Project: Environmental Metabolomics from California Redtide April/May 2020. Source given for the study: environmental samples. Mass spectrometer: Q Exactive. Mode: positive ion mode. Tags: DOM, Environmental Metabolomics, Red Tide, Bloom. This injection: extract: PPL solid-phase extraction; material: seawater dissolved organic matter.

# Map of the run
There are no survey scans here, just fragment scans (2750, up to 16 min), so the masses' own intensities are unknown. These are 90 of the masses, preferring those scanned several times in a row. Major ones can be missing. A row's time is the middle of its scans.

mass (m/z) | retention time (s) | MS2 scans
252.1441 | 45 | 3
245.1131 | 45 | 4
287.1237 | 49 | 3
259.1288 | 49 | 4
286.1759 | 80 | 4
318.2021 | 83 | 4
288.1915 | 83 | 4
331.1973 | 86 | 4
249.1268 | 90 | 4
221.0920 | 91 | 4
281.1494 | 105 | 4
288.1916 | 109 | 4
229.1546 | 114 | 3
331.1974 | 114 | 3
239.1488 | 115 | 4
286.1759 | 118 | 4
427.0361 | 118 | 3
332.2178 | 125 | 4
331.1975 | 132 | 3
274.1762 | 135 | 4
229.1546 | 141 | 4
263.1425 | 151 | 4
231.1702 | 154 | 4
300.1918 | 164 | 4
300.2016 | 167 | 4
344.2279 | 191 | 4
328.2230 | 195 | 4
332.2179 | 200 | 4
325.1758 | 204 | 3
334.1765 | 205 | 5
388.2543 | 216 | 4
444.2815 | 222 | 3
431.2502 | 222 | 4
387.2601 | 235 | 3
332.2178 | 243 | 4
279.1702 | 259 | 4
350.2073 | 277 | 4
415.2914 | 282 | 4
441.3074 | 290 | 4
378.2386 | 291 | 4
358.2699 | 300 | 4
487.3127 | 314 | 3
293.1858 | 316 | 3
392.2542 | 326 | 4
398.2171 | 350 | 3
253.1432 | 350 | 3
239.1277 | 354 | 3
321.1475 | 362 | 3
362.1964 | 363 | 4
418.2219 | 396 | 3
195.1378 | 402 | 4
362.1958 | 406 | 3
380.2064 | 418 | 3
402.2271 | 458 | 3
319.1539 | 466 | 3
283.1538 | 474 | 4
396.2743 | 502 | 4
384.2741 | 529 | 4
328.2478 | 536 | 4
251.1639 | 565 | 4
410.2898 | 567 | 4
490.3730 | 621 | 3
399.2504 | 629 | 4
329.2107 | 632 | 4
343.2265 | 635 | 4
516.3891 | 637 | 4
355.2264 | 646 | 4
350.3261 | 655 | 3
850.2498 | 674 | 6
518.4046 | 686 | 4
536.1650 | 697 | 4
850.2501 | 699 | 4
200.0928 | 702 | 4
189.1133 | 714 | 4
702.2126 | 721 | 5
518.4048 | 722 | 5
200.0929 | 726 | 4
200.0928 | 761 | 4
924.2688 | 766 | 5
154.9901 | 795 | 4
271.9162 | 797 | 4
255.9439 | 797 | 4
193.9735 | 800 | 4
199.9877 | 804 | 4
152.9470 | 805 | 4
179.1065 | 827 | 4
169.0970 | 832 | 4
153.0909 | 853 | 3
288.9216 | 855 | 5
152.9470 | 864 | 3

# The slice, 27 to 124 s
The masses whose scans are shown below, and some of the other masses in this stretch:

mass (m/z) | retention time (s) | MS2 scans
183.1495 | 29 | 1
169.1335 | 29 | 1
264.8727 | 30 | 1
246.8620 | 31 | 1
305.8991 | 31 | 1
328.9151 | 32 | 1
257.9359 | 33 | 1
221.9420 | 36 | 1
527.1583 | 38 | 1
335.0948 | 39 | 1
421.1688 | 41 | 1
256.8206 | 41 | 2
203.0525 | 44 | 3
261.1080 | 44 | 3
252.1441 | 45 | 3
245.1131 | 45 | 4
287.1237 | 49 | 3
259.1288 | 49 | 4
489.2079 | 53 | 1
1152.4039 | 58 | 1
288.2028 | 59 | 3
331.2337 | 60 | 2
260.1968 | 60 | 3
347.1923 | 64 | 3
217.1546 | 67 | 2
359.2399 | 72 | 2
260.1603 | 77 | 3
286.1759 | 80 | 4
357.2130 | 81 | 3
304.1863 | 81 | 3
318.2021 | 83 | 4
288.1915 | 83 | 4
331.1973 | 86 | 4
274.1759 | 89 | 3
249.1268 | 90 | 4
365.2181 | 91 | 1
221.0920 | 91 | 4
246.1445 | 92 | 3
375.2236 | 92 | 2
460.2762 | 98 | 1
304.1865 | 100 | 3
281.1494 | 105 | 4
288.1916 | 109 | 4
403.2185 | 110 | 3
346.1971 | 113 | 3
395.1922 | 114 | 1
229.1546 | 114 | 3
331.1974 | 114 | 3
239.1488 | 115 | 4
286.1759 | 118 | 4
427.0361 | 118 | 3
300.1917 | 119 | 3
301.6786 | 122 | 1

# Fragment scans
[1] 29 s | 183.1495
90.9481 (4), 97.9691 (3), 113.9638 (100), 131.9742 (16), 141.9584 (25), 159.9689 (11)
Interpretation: Likely inorganic or metal-containing ion.

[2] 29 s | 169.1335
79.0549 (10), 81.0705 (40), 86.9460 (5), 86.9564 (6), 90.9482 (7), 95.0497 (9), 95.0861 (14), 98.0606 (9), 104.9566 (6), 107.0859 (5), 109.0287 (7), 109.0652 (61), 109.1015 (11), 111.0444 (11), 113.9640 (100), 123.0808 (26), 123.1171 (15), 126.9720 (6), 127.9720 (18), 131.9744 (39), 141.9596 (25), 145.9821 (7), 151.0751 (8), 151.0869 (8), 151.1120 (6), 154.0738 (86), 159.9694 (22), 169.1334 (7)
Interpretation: Ion formula probably C9H17N2O+. A better scan would help confirm this. Some main peaks are unassigned, so the spectrum may be mixed.

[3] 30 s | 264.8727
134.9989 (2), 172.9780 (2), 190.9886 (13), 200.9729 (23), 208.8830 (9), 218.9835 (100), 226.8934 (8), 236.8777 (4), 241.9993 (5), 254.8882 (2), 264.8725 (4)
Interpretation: Likely inorganic or metal-containing ion.

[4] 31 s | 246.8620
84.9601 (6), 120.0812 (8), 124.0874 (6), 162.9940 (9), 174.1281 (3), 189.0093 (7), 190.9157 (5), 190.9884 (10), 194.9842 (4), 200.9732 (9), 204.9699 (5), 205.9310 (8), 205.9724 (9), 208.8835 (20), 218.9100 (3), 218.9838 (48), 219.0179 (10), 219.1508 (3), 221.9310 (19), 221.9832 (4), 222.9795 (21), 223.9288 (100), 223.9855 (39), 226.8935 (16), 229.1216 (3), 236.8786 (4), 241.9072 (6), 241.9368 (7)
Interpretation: Likely inorganic or metal-containing ion.

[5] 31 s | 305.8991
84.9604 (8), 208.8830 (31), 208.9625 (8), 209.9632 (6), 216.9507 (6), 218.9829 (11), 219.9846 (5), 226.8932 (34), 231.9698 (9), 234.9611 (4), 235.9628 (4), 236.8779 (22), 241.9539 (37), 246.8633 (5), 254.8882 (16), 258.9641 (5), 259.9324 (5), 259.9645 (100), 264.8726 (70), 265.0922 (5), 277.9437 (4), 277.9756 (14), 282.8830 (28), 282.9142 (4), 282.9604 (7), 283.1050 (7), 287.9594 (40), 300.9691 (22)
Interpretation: Likely inorganic or metal-containing ion.

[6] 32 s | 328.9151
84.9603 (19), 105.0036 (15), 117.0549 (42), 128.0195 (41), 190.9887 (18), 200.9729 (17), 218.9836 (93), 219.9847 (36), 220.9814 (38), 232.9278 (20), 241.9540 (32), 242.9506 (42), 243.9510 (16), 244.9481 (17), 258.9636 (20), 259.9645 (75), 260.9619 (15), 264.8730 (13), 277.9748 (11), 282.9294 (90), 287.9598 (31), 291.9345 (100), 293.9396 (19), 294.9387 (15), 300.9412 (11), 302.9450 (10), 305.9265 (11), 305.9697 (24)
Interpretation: Likely inorganic or metal-containing ion.

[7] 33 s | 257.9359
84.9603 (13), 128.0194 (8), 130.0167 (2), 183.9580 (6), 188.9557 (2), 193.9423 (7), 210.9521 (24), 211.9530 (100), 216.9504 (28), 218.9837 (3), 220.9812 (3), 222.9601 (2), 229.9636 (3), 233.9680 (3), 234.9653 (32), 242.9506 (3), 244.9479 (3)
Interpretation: Likely inorganic or metal-containing ion.

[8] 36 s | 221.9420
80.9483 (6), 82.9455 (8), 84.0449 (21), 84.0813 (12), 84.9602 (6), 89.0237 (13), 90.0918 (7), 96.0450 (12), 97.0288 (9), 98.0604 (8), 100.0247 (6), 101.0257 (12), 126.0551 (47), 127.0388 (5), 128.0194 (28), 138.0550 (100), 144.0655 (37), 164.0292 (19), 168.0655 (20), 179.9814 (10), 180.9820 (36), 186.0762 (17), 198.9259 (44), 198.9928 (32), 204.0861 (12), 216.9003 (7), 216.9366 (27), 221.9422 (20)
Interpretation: Formula: undetermined. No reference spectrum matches.

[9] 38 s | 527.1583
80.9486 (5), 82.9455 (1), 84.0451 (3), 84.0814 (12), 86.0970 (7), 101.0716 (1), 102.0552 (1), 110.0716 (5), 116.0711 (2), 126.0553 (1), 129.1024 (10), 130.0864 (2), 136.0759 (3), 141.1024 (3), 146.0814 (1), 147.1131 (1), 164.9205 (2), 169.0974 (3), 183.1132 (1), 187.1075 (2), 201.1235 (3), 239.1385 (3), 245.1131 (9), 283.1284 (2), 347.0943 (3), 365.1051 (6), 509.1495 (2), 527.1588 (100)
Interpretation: Mass differences fit H2O to 509.1495. By mass alone: 169.0974 C8H13N2O2+, 147.1131 C6H15N2O2+, 146.0814 C6H12NO3+, 141.1024 C7H13N2O+, 136.0759 C8H10NO+, 130.0864 C6H12NO2+, 129.1024 C6H13N2O+, 126.0553 C6H8NO2+, 116.0711 C5H10NO2+, 110.0716 C5H8N3+, 102.0552 C4H8NO2+, 101.0716 C4H9N2O+, 86.0970 C5H12N+, 84.0814 C5H10N+. Formula: undetermined. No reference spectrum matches.

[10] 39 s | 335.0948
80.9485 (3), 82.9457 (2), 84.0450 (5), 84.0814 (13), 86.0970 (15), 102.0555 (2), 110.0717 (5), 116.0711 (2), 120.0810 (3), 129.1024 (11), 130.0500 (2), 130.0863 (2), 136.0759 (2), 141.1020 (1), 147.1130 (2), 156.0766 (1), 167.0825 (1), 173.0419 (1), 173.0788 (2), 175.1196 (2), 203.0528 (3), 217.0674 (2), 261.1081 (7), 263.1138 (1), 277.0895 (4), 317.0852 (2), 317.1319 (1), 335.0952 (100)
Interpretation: Mass differences fit H2O to 317.0852, C5H8O4 to 203.0528. By mass alone: 156.0766 C6H10N3O2+, 141.1020 C7H13N2O+, 130.0863 C6H12NO2+, 130.0500 C5H8NO3+, 129.1024 C6H13N2O+, 120.0810 C8H10N+, 116.0711 C5H10NO2+, 110.0717 C5H8N3+, 102.0555 C4H8NO2+, 86.0970 C5H12N+, 84.0814 C5H10N+, 84.0450 C4H6NO+. Formula: undetermined. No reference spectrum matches.

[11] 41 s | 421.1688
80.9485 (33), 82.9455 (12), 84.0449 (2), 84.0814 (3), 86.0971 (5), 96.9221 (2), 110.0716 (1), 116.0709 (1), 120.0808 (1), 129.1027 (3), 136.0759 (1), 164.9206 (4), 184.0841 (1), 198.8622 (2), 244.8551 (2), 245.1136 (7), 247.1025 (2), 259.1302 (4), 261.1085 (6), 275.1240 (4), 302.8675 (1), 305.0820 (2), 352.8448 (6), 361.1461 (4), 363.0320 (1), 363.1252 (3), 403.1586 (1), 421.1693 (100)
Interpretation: By mass alone: 129.1027 C6H13N2O+, 86.0971 C5H12N+, 84.0814 C5H10N+. Formula: undetermined. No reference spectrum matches.

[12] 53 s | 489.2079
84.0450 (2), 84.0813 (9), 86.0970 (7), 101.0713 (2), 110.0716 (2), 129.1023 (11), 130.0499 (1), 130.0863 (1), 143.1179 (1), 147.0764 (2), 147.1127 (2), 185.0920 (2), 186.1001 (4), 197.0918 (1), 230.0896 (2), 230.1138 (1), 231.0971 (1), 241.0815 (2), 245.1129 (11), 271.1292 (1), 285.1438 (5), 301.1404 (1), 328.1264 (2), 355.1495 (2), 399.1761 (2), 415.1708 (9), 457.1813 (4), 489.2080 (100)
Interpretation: Candidate ion formulas, none certain: C21H33N2O11+, score 0.66. Assuming C21H33N2O11+: fragment formulas: 457.1813 C20H29N2O10+, 415.1708 C18H27N2O9+, 399.1761 C18H27N2O8+, 355.1495 C16H23N2O7+, 301.1404 C13H21N2O6+, 271.1292 C12H19N2O5+, 245.1129 C10H17N2O5+, 241.0815 C10H13N2O5+, 231.0971 C9H15N2O5+, 197.0918 C9H13N2O3+, 185.0920 C8H13N2O3+, 147.1127 C6H15N2O2+, 147.0764 C5H11N2O3+, 143.1179 C7H15N2O+, 130.0863 C6H12NO2+, 130.0499 C5H8NO3+, 129.1023 C6H13N2O+, 101.0713 C4H9N2O+, 86.0970 C5H12N+, 84.0813 C5H10N+, 84.0450 C4H6NO+. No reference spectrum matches.

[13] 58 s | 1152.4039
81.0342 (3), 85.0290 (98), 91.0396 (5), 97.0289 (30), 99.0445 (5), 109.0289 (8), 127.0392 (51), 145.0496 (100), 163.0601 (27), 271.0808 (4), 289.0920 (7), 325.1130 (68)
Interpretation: By mass alone: 163.0601 C6H11O5+, 145.0496 C6H9O4+, 127.0392 C6H7O3+, 109.0289 C6H5O2+, 97.0289 C5H5O2+, 85.0290 C4H5O2+. Formula: undetermined. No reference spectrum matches.

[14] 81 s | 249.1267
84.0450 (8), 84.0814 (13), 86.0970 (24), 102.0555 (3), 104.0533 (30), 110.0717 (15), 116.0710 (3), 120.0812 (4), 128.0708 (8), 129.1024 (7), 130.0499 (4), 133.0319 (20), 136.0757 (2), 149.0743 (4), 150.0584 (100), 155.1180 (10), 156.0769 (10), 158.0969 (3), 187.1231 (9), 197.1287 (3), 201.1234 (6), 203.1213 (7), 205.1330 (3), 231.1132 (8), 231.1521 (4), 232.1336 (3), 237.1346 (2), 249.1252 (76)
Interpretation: Candidate ion formulas, none certain: C10H21N2O3S+, score 0.89. The first would be C10H20N2O3S as [M+H]+. Assuming C10H21N2O3S+: peaks explained: 203.1213 C9H19N2OS+, 201.1234 C9H17N2O3+, 155.1180 C8H15N2O+, 150.0584 C5H12NO2S+, 133.0319 C5H9O2S+, 129.1024 C6H13N2O+, 128.0708 C6H10NO2+, 120.0812 C8H10N+, 104.0533 C4H10NS+, 86.0970 C5H12N+, 84.0814 C5H10N+, 84.0450 C4H6NO+. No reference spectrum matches. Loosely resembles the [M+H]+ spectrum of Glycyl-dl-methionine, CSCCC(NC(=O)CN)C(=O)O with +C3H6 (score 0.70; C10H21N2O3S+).

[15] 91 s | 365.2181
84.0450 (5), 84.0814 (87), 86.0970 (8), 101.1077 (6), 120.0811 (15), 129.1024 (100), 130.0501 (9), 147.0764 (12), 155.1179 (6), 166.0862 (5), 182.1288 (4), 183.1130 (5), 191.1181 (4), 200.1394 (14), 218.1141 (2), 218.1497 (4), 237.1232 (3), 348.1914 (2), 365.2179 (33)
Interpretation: Tentatively Lys-Ala-Phe, CC(NC(=O)C(N)CCCCN)C(=O)NC(Cc1ccccc1)C(=O)O or a related isomer (C18H28N4O4, [M+H]+).
Peak formulas, by exact mass: 84.0450 = C4H6NO+; 84.0814 = C5H10N+; 86.0970 = C5H12N+; 101.1077 = C5H13N2+; 120.0811 = C8H10N+; 129.1024 = C6H13N2O+; 130.0501 = C5H8NO3+; 147.0764 = C5H11N2O3+; 155.1179 = C8H15N2O+; 166.0862 = C9H12NO2+ (C9H17N3O2 lost); 183.1130 = C9H15N2O2+ (C9H14N2O2 lost); 191.1181 = C11H15N2O+ (C7H14N2O3 lost); 200.1394 = C9H18N3O2+ (C9H11NO2 lost); 218.1497 = C9H20N3O3+ (C9H9NO lost); 365.2179 = precursor

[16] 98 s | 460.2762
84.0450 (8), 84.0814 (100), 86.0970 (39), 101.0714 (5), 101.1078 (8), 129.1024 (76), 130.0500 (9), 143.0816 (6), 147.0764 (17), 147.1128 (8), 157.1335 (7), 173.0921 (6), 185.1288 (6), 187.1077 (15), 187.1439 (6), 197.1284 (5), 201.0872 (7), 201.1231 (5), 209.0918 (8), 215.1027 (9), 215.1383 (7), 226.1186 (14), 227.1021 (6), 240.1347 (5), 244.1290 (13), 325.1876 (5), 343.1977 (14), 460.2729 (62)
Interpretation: By mass alone: 173.0921 C7H13N2O3+, 157.1335 C8H17N2O+, 147.1128 C6H15N2O2+, 147.0764 C5H11N2O3+, 143.0816 C6H11N2O2+, 130.0500 C5H8NO3+, 129.1024 C6H13N2O+, 101.1078 C5H13N2+, 86.0970 C5H12N+, 84.0814 C5H10N+, 84.0450 C4H6NO+. Candidate ion formulas, none certain: C20H38N5O7+, score 0.19. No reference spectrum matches.

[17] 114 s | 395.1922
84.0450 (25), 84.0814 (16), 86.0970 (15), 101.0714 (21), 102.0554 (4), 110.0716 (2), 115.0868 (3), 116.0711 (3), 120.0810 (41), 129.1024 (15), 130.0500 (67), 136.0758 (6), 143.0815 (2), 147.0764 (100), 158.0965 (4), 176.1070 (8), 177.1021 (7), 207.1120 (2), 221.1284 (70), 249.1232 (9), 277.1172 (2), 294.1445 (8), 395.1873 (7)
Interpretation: Tentatively Thr-Phe-Gln, CC(O)C(N)C(=O)NC(Cc1ccccc1)C(=O)NC(CCC(N)=O)C(=O)O or a related isomer (C18H26N4O6, [M+H]+). Likely class: Polypeptides.
Peak formulas, by exact mass: 84.0450 = C4H6NO+; 84.0814 = C5H10N+; 86.0970 = C5H12N+; 101.0714 = C4H9N2O+; 102.0554 = C4H8NO2+; 120.0810 = C8H10N+; 129.1024 = C6H13N2O+; 130.0500 = C5H8NO3+; 136.0758 = C8H10NO+; 147.0764 = C5H11N2O3+; 158.0965 = C11H12N+; 176.1070 = C11H14NO+; 177.1021 = C10H13N2O+; 221.1284 = C12H17N2O2+ (C6H10N2O4 lost); 249.1232 = C13H17N2O3+ (C5H10N2O3 lost); 294.1445 = C14H20N3O4+ (C4H7NO2 lost)

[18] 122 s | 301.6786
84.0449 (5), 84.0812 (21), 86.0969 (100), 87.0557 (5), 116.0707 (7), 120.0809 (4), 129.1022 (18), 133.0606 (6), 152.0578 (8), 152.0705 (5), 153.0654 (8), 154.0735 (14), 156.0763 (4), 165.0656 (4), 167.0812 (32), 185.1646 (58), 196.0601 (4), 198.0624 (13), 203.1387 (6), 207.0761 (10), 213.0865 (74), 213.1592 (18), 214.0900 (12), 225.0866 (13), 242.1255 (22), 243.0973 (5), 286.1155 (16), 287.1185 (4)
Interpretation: By mass alone: 86.0969 C5H12N+, 84.0812 C5H10N+. Formula: undetermined. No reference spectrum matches.

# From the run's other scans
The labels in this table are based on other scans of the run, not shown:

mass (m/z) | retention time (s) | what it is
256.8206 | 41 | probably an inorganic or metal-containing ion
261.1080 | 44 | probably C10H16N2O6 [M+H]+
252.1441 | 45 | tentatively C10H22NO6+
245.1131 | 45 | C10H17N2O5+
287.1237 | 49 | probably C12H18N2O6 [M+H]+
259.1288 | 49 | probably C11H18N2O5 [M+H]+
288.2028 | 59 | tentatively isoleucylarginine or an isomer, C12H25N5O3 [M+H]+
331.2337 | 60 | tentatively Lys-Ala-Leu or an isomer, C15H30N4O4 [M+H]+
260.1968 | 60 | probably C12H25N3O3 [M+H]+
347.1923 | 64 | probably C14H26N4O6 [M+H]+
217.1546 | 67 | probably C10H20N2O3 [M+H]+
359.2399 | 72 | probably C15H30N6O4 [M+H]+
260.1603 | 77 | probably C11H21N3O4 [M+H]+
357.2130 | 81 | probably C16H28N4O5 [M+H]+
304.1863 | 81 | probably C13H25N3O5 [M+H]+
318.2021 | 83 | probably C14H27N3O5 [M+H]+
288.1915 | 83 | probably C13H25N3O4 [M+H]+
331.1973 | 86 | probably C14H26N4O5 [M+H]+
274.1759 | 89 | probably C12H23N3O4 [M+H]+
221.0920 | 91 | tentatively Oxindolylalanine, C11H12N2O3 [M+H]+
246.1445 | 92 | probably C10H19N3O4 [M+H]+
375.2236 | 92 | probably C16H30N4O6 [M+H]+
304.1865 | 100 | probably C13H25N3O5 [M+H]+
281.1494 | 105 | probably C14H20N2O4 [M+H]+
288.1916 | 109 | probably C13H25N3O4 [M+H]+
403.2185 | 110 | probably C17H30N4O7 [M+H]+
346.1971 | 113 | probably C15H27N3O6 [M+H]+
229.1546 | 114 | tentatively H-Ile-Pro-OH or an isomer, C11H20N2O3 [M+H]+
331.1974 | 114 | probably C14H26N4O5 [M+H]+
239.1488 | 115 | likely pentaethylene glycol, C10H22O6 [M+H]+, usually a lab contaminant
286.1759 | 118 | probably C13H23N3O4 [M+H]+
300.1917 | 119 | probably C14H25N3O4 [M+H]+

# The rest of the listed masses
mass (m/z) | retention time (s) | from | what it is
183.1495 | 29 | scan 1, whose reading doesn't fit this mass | unknown
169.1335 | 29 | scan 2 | tentatively C9H17N2O+ (the spectrum may be mixed)
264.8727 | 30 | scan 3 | probably an inorganic or metal-containing ion
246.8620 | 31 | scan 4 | probably an inorganic or metal-containing ion
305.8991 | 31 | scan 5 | probably an inorganic or metal-containing ion
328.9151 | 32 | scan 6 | probably an inorganic or metal-containing ion
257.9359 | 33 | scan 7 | probably an inorganic or metal-containing ion
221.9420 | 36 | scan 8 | unknown
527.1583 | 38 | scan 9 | unknown
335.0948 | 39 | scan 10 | unknown
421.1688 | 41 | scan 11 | unknown
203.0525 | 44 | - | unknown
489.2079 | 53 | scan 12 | unknown
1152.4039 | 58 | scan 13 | unknown
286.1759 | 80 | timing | probably [M+H-H2O]+ of the molecule that gives 304.1863 (C13H25N3O5)
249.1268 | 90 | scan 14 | unknown
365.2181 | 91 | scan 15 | tentatively Lys-Ala-Phe or an isomer, C18H28N4O4 [M+H]+
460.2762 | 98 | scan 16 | unknown
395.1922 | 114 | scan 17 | tentatively Thr-Phe-Gln or an isomer, C18H26N4O6 [M+H]+
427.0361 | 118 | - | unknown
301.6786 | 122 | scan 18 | unknown

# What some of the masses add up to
- At 81 s, 2 masses probably come from one molecule, C13H25N3O5: 304.1863 [M+H]+ and 286.1759 [M+H-H2O]+.